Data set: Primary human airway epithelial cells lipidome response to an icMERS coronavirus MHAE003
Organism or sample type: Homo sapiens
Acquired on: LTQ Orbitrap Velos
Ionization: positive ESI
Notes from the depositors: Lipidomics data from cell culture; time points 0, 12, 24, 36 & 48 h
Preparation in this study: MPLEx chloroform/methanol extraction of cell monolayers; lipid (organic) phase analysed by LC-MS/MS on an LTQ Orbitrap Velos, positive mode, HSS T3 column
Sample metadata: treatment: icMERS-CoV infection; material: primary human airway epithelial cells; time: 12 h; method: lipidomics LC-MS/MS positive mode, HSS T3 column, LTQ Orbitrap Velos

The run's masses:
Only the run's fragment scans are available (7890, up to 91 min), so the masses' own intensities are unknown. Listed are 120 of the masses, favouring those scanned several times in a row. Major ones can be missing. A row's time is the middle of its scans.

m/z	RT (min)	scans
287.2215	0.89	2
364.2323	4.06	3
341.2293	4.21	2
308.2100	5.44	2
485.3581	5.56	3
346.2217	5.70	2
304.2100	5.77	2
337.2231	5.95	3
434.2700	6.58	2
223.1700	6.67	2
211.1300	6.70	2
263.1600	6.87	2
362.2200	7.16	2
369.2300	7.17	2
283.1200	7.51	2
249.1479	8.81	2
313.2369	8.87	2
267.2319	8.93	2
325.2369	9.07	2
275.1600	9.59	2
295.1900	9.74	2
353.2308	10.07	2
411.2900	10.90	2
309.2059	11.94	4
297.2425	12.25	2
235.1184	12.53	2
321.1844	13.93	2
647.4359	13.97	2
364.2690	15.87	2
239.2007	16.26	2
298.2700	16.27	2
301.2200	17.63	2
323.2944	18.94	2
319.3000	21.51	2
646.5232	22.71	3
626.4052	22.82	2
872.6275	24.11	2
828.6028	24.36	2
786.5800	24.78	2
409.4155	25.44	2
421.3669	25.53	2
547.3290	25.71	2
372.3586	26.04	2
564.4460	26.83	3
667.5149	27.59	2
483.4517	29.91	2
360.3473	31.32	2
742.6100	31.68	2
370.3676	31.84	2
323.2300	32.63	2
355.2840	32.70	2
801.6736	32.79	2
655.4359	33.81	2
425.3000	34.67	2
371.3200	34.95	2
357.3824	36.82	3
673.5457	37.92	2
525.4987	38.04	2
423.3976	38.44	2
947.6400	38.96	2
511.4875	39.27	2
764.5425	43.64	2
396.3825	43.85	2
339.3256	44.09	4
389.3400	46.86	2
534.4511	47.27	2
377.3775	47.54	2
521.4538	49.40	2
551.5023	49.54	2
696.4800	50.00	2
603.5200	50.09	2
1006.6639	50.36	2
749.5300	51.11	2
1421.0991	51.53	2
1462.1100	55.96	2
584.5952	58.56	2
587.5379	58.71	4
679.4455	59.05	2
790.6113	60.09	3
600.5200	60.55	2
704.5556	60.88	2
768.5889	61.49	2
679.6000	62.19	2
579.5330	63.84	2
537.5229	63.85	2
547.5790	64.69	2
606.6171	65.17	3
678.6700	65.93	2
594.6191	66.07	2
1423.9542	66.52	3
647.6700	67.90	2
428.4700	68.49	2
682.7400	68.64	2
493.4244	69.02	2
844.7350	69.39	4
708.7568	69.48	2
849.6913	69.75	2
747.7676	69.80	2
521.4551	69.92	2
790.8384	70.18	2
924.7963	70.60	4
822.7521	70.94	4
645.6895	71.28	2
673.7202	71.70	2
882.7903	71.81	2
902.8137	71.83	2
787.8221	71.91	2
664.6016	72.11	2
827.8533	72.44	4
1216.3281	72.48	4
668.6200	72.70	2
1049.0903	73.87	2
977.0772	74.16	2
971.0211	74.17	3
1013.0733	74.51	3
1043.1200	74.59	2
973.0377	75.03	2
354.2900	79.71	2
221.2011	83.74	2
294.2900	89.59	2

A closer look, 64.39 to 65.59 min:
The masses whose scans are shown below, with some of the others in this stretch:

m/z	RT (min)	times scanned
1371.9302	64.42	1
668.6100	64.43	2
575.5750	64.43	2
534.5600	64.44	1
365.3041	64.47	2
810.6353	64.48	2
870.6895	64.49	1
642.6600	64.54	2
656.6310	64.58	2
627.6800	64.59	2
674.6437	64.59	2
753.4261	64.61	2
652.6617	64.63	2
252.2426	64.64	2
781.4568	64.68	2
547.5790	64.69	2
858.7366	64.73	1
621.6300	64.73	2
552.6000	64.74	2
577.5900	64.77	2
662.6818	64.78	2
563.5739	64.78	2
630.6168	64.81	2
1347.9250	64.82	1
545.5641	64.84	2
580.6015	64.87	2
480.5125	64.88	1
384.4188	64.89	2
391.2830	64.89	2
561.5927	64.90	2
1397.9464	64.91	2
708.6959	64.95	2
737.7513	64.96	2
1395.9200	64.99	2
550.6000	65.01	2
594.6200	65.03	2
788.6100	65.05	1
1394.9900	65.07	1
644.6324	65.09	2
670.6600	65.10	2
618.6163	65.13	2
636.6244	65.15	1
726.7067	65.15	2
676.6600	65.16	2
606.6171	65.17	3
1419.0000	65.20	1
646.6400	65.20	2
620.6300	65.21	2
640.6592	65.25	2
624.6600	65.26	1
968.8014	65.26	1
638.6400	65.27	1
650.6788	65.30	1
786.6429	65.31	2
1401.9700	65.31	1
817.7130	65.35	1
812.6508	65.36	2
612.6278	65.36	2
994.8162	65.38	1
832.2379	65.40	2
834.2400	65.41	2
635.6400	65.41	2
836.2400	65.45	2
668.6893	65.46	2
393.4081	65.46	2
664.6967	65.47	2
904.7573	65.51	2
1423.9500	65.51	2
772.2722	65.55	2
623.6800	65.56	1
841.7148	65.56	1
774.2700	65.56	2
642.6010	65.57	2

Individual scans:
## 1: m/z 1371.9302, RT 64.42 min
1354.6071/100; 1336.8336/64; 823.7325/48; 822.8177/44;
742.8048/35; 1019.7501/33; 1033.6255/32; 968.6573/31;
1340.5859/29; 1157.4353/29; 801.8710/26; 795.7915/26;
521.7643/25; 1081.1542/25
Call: Ion formula probably C68H127N10O18+. Some main peaks are unassigned, so the spectrum may be mixed.

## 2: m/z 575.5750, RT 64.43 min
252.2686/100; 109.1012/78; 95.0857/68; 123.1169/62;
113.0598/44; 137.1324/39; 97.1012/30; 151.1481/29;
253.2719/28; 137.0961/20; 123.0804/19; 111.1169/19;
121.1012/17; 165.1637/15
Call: Ion formula probably C39H75O2+. (p = 0.56).
Fragment ions: m/z 95.0857 C7H11+ | m/z 97.1012 C7H13+ | m/z 109.1012 C8H13+ | m/z 111.1169 C8H15+ | m/z 113.0598 C6H9O2+ | m/z 121.1012 C9H13+ | m/z 123.0804 C8H11O+ | m/z 123.1169 C9H15+ | m/z 137.0961 C9H13O+ | m/z 137.1324 C10H17+ | m/z 151.1481 C11H19+ | m/z 165.1637 C12H21+

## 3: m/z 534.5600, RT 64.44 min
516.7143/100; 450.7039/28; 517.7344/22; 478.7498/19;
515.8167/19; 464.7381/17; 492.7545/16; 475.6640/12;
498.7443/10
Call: Ion formula probably C36H72NO+. A better scan would help confirm this.

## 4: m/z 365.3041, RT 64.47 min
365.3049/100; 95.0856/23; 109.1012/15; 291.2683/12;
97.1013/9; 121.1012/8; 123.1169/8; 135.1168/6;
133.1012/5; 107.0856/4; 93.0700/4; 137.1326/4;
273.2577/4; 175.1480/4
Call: Tentatively the lipid MG 20:2 (C23H42O4, [M+H-H2O]+). (p = 0.50).
Fragment ions: m/z 93.0700 C7H9+ | m/z 95.0856 C7H11+ | m/z 97.1013 C7H13+ | m/z 107.0856 C8H11+ | m/z 109.1012 C8H13+ | m/z 121.1012 C9H13+ | m/z 123.1169 C9H15+ | m/z 133.1012 C10H13+ | m/z 135.1168 C10H15+ | m/z 137.1326 C10H17+ | m/z 175.1480 C13H19+ | m/z 273.2577 C20H33+ (loss of C3H8O3) | m/z 291.2683 C20H35O+ (loss of C3H6O2) | m/z 365.3049 precursor

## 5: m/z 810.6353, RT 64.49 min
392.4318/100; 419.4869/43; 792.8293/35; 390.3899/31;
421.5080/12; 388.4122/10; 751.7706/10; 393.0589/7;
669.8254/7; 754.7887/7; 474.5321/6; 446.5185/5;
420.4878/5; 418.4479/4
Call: Ion formula probably C47H89NO7P+. Some main peaks are unassigned, so the spectrum may be mixed.

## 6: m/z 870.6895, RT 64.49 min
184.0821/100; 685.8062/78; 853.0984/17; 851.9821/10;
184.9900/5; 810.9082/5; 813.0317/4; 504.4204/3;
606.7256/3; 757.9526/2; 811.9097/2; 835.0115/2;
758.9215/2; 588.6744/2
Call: Ion formula probably C50H97NO8P+. A better scan would help confirm this.

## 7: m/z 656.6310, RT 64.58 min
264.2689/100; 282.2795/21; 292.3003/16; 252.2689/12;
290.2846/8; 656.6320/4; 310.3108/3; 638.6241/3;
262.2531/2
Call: Ion formula probably C44H82NO2+. (p = 0.83).
Fragment ions: m/z 252.2689 C17H34N+ | m/z 264.2689 C18H34N+ | m/z 282.2795 C18H36NO+ | m/z 290.2846 C20H36N+ | m/z 292.3003 C20H38N+ | m/z 656.6320 precursor

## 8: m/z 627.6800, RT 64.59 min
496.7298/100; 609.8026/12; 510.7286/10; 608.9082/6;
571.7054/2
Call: Reads as inorganic or metal-containing ion. (p = 0.65)

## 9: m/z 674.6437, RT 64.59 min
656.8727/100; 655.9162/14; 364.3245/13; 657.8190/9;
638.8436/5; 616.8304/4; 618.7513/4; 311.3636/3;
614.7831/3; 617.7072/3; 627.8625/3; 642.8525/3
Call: Reads as inorganic or metal-containing ion. (p = 0.65)

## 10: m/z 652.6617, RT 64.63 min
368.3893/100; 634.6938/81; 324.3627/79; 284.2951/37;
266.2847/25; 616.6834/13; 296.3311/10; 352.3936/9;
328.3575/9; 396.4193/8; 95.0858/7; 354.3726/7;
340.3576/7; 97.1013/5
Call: Tentatively the lipid Cer 42:0;O2 (C42H85NO3, [M+H]+). (p = 0.51).
Fragment ions: m/z 95.0858 C7H11+ | m/z 97.1013 C7H13+ | m/z 266.2847 C18H36N+ | m/z 284.2951 C18H38NO+ | m/z 296.3311 C20H42N+ | m/z 324.3627 C22H46N+ | m/z 328.3575 C21H46NO+ | m/z 340.3576 C22H46NO+ | m/z 352.3936 C24H50N+ | m/z 354.3726 C23H48NO+ | m/z 368.3893 C24H50NO+ | m/z 396.4193 C26H54NO+

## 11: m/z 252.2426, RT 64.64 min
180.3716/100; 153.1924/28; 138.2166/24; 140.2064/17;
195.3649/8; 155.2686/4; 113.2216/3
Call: The ion is C15H30N3+. A better scan would help confirm this. Some main peaks are unassigned, so the spectrum may be mixed.

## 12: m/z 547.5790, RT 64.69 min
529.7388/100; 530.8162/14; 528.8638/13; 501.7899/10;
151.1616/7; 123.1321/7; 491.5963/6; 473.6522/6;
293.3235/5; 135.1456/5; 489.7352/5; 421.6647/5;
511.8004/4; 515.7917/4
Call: Reads as inorganic or metal-containing ion. (p = 0.65)

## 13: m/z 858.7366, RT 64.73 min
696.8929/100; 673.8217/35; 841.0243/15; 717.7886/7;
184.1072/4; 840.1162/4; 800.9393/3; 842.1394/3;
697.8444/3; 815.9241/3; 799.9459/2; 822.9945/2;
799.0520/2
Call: Ion formula probably C50H100NO9+. A better scan would help confirm this. Some main peaks are unassigned, so the spectrum may be mixed.

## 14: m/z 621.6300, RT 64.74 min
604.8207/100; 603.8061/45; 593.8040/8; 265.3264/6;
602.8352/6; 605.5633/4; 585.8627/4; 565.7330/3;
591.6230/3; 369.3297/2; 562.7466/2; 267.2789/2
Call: Reads as inorganic or metal-containing ion. (p = 0.65)

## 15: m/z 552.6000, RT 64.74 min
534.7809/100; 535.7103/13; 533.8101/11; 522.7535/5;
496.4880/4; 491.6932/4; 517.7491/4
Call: Reads as inorganic or metal-containing ion. (p = 0.80)

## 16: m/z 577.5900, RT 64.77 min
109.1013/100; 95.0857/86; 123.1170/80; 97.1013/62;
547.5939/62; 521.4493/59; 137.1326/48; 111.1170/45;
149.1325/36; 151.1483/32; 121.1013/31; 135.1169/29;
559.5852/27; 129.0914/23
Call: Ion C39H77O2+, likely [M+H]+ of C39H76O2; structure open. (p = 0.79).
Fragment ions: m/z 95.0857 C7H11+ | m/z 97.1013 C7H13+ | m/z 109.1013 C8H13+ | m/z 111.1170 C8H15+ | m/z 121.1013 C9H13+ | m/z 123.1170 C9H15+ | m/z 129.0914 C7H13O2+ | m/z 135.1169 C10H15+ | m/z 137.1326 C10H17+ | m/z 149.1325 C11H17+ | m/z 151.1483 C11H19+

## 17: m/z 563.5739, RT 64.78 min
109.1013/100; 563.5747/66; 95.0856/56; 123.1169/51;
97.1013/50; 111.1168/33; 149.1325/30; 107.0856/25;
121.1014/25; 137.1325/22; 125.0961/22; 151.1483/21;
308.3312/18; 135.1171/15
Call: Ion C38H75O2+, likely [M+H]+ of C38H74O2; structure open. (p = 0.92).
Fragment ions: m/z 95.0856 C7H11+ | m/z 97.1013 C7H13+ | m/z 107.0856 C8H11+ | m/z 109.1013 C8H13+ | m/z 111.1168 C8H15+ | m/z 121.1014 C9H13+ | m/z 123.1169 C9H15+ | m/z 125.0961 C8H13O+ | m/z 135.1171 C10H15+ | m/z 137.1325 C10H17+ | m/z 149.1325 C11H17+ | m/z 151.1483 C11H19+ | m/z 563.5747 precursor

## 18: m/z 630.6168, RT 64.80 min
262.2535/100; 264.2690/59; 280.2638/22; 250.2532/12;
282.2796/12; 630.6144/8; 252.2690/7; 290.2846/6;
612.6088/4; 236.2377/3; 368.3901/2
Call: Lipid: Cer 42:2;O2 (C42H81NO3, [M+H-H2O]+). Only the total of carbons and double bonds is known.
Fragment ions: m/z 250.2532 C17H32N+ | m/z 252.2690 C17H34N+ | m/z 262.2535 C18H32N+ | m/z 264.2690 C18H34N+ | m/z 280.2638 C18H34NO+ | m/z 282.2796 C18H36NO+ | m/z 290.2846 C20H36N+ | m/z 612.6088 C42H78NO+ (loss of H2O) | m/z 630.6144 precursor

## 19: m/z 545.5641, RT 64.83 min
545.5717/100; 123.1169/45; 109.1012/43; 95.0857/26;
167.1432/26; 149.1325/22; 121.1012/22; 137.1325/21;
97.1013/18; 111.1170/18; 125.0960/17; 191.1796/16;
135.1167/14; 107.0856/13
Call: Formula candidates: C38H73O+, score 0.85. Under C38H73O+: fragment formulas: 191.1796 C14H23+, 167.1432 C11H19O+, 149.1325 C11H17+, 137.1325 C10H17+, 135.1167 C10H15+, 125.0960 C8H13O+, 123.1169 C9H15+, 121.1012 C9H13+, 111.1170 C8H15+, 109.1012 C8H13+, 107.0856 C8H11+, 97.1013 C7H13+, 95.0857 C7H11+.

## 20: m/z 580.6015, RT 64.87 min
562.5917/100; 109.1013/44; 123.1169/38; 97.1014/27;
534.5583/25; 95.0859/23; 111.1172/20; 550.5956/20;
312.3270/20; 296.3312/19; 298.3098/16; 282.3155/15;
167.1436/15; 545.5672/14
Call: Ion C38H78NO2+, likely [M+H]+ of C38H77NO2; structure open. (p = 0.91).
Fragment ions: m/z 95.0859 C7H11+ | m/z 97.1014 C7H13+ | m/z 109.1013 C8H13+ | m/z 111.1172 C8H15+ | m/z 123.1169 C9H15+ | m/z 167.1436 C11H19O+ | m/z 282.3155 C19H40N+ | m/z 296.3312 C20H42N+ | m/z 298.3098 C19H40NO+ | m/z 312.3270 C20H42NO+ | m/z 545.5672 C38H73O+ (loss of H2O + NH3) | m/z 562.5917 C38H76NO+ (loss of H2O)

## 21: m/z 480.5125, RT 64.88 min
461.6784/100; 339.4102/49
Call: Ion formula probably C32H66NO+. A better scan would help confirm this.

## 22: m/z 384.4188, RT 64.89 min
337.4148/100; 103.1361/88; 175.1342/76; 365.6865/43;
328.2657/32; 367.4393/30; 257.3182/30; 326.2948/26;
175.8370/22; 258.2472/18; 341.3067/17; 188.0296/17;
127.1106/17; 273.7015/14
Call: Ion formula probably C25H54NO+. A better scan would help confirm this. Some main peaks are unassigned, so the spectrum may be mixed.

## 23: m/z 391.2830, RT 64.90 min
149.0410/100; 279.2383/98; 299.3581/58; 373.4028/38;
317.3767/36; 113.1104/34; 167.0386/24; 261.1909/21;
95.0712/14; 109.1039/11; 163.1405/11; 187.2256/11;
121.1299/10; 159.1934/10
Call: Ion formula probably C24H39O4+. A better scan would help confirm this. Some main peaks are unassigned, so the spectrum may be mixed.

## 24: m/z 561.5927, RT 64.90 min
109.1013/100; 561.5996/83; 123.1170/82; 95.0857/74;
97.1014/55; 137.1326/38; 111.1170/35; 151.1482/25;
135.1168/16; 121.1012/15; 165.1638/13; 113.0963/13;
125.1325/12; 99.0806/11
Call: By mass alone: 165.1638 C12H21+, 151.1482 C11H19+, 137.1326 C10H17+, 135.1168 C10H15+, 125.1325 C9H17+, 123.1170 C9H15+, 121.1012 C9H13+, 113.0963 C7H13O+, 111.1170 C8H15+, 109.1013 C8H13+, 99.0806 C6H11O+, 97.1014 C7H13+, 95.0857 C7H11+.

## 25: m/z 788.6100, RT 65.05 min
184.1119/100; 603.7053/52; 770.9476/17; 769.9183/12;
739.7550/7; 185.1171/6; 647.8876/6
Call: Ion C44H87NO8P+, likely [M+H]+ of C44H86NO8P; structure open. A better scan would help confirm this. (p = 0.80).
Fragment ions: m/z 184.1119 C13H14N+

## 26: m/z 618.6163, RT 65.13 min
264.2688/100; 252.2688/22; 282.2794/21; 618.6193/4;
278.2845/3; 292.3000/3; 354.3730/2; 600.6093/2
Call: ceramide; Cer 18:1;O2/23:0; C41H81NO3; [M+H-H2O]+. Double-bond positions are not determined.
Fragment ions: m/z 252.2688 C17H34N+ | m/z 264.2688 C18H34N+ | m/z 282.2794 C18H36NO+ | m/z 618.6193 precursor

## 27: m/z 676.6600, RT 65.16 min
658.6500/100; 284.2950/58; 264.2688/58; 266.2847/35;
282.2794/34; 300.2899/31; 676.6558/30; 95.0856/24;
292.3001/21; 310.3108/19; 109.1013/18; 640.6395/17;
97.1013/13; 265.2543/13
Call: Cer 44:2;O2, C44H85NO3, [M+H]+; ceramide by its class-specific fragments.
Fragment ions: m/z 95.0856 C7H11+ | m/z 97.1013 C7H13+ | m/z 109.1013 C8H13+ | m/z 264.2688 C18H34N+ | m/z 266.2847 C18H36N+ | m/z 282.2794 C18H36NO+ | m/z 284.2950 C18H38NO+ | m/z 292.3001 C20H38N+ | m/z 300.2899 C18H38NO2+ | m/z 310.3108 C20H40NO+ | m/z 640.6395 C44H82NO+ (loss of 2 H2O) | m/z 658.6500 C44H84NO2+ (loss of H2O) | m/z 676.6558 precursor

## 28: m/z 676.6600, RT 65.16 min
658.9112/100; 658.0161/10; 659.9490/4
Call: Reads as inorganic or metal-containing ion. (p = 0.65)

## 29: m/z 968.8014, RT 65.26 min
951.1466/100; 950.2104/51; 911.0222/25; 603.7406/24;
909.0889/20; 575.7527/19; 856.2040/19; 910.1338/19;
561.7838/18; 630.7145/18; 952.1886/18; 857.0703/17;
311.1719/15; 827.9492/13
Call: Ion formula probably C57H111NO8P+. A better scan would help confirm this. Some main peaks are unassigned, so the spectrum may be mixed.

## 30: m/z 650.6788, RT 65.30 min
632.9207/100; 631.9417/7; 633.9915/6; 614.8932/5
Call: Reads as inorganic or metal-containing ion. (p = 0.65)

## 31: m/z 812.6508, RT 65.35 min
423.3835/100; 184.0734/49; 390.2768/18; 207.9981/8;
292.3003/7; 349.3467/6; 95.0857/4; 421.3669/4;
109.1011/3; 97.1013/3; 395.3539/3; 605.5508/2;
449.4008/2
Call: Ion C47H91NO7P+, likely [M+H]+ of C47H90NO7P; structure open. (p = 0.94). Class: Glycerophospholipids.
Fragment ions: m/z 184.0734 C5H15NO4P+ | m/z 292.3003 C20H38N+ | m/z 349.3467 C24H45O+ | m/z 390.2768 C20H41NO4P+ | m/z 423.3835 C27H51O3+

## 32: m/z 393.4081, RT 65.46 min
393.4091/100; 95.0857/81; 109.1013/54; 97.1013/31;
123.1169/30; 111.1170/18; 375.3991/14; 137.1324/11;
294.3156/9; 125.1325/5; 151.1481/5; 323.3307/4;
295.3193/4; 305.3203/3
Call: Ion C27H53O+, likely [M+H]+ of C27H52O; structure open. (p = 0.86).
Fragment ions: m/z 95.0857 C7H11+ | m/z 97.1013 C7H13+ | m/z 109.1013 C8H13+ | m/z 111.1170 C8H15+ | m/z 123.1169 C9H15+ | m/z 125.1325 C9H17+ | m/z 137.1324 C10H17+ | m/z 151.1481 C11H19+ | m/z 305.3203 C22H41+ (loss of C5H12O) | m/z 323.3307 C22H43O+ (loss of C5H10) | m/z 375.3991 C27H51+ (loss of H2O) | m/z 393.4091 precursor
Candidates for C27H52O [M+H]+, with the chance of each: heptacos-18-en-2-one, CCCCCCCCC=CCCCCCCCCCCCCCCCC(C)=O, p=0.09 | CCCCCCCCC=CCCCCCCCCCCCC(=O)CCCCC (in silico), p=0.04 | heptacos-18-en-10-one, CCCCCCCCC=CCCCCCCCC(=O)CCCCCCCCC, p=0.03 | CCCCCCCCC=CCCCCCCCCCCCCCC(=O)CCC (in silico), p=0.03 | other, p=0.81

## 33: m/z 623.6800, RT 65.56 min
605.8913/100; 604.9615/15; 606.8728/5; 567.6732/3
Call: Reads as inorganic or metal-containing ion. (p = 0.65)

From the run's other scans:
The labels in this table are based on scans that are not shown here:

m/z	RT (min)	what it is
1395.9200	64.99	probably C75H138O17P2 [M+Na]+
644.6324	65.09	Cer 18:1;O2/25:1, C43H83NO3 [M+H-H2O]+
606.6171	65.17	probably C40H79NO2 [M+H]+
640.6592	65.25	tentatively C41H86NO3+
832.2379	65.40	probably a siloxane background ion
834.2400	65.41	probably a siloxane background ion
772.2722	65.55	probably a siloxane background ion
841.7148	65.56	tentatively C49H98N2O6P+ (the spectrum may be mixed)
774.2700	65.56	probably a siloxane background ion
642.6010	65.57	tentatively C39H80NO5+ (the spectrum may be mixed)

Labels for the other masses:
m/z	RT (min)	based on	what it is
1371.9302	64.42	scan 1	tentatively C68H127N10O18+ (the spectrum may be mixed)
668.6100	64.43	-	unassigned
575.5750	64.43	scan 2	tentatively C39H75O2+
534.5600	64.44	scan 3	tentatively C36H72NO+
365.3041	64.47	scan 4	tentatively MG 20:2, C23H42O4 [M+H-H2O]+
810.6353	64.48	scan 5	tentatively C47H89NO7P+ (the spectrum may be mixed)
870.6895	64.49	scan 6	tentatively C50H97NO8P+
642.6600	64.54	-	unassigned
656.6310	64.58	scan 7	tentatively C44H82NO2+
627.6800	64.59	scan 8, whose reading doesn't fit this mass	unassigned
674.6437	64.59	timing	probably [M+Na]+ of the molecule that gives 652.6617 (tentatively Cer 42:0;O2)
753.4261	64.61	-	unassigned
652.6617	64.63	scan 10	tentatively Cer 42:0;O2, C42H85NO3 [M+H]+
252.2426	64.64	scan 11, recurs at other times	probably C15H30N3+ (the spectrum may be mixed) (perhaps background, or a peak's tail)
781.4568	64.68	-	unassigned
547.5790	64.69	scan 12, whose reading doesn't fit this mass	unassigned
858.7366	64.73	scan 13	tentatively C50H100NO9+ (the spectrum may be mixed)
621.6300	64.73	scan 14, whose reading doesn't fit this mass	unassigned
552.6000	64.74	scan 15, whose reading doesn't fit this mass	unassigned
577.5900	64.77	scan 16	probably C39H76O2 [M+H]+
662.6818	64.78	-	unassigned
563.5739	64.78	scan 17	probably C38H74O2 [M+H]+
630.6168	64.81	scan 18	Cer 42:2;O2, C42H81NO3 [M+H-H2O]+
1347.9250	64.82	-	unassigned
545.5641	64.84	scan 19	unassigned
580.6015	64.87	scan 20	probably C38H77NO2 [M+H]+
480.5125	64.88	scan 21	tentatively C32H66NO+
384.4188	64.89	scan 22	tentatively C25H54NO+ (the spectrum may be mixed)
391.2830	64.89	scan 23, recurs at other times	tentatively C24H39O4+ (the spectrum may be mixed) (perhaps background, or a peak's tail)
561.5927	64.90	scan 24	unassigned
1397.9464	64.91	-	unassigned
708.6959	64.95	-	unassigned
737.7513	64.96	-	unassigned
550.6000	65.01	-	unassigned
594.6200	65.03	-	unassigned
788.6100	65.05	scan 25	probably C44H86NO8P [M+H]+
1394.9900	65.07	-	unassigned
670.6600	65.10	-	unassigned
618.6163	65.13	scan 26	Cer 18:1;O2/23:0, C41H81NO3 [M+H-H2O]+
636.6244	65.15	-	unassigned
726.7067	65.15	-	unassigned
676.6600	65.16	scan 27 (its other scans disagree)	Cer 44:2;O2, C44H85NO3 [M+H]+
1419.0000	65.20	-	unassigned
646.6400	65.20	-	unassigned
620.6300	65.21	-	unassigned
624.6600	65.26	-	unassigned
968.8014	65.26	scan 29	tentatively C57H111NO8P+ (the spectrum may be mixed)
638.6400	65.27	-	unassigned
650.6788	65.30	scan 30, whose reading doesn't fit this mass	unassigned
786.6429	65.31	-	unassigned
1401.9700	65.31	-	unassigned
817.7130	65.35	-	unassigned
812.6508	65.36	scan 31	probably C47H90NO7P [M+H]+
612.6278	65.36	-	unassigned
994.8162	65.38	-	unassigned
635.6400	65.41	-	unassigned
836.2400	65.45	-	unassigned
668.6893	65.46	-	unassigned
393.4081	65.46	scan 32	probably C27H52O [M+H]+
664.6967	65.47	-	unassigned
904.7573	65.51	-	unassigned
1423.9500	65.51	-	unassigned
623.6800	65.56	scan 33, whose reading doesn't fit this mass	unassigned

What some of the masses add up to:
- At 64.63 min, 2 masses probably come from one molecule, tentatively Cer 42:0;O2 (C42H85NO3): 652.6617 [M+H]+ and 674.6437 [M+Na]+.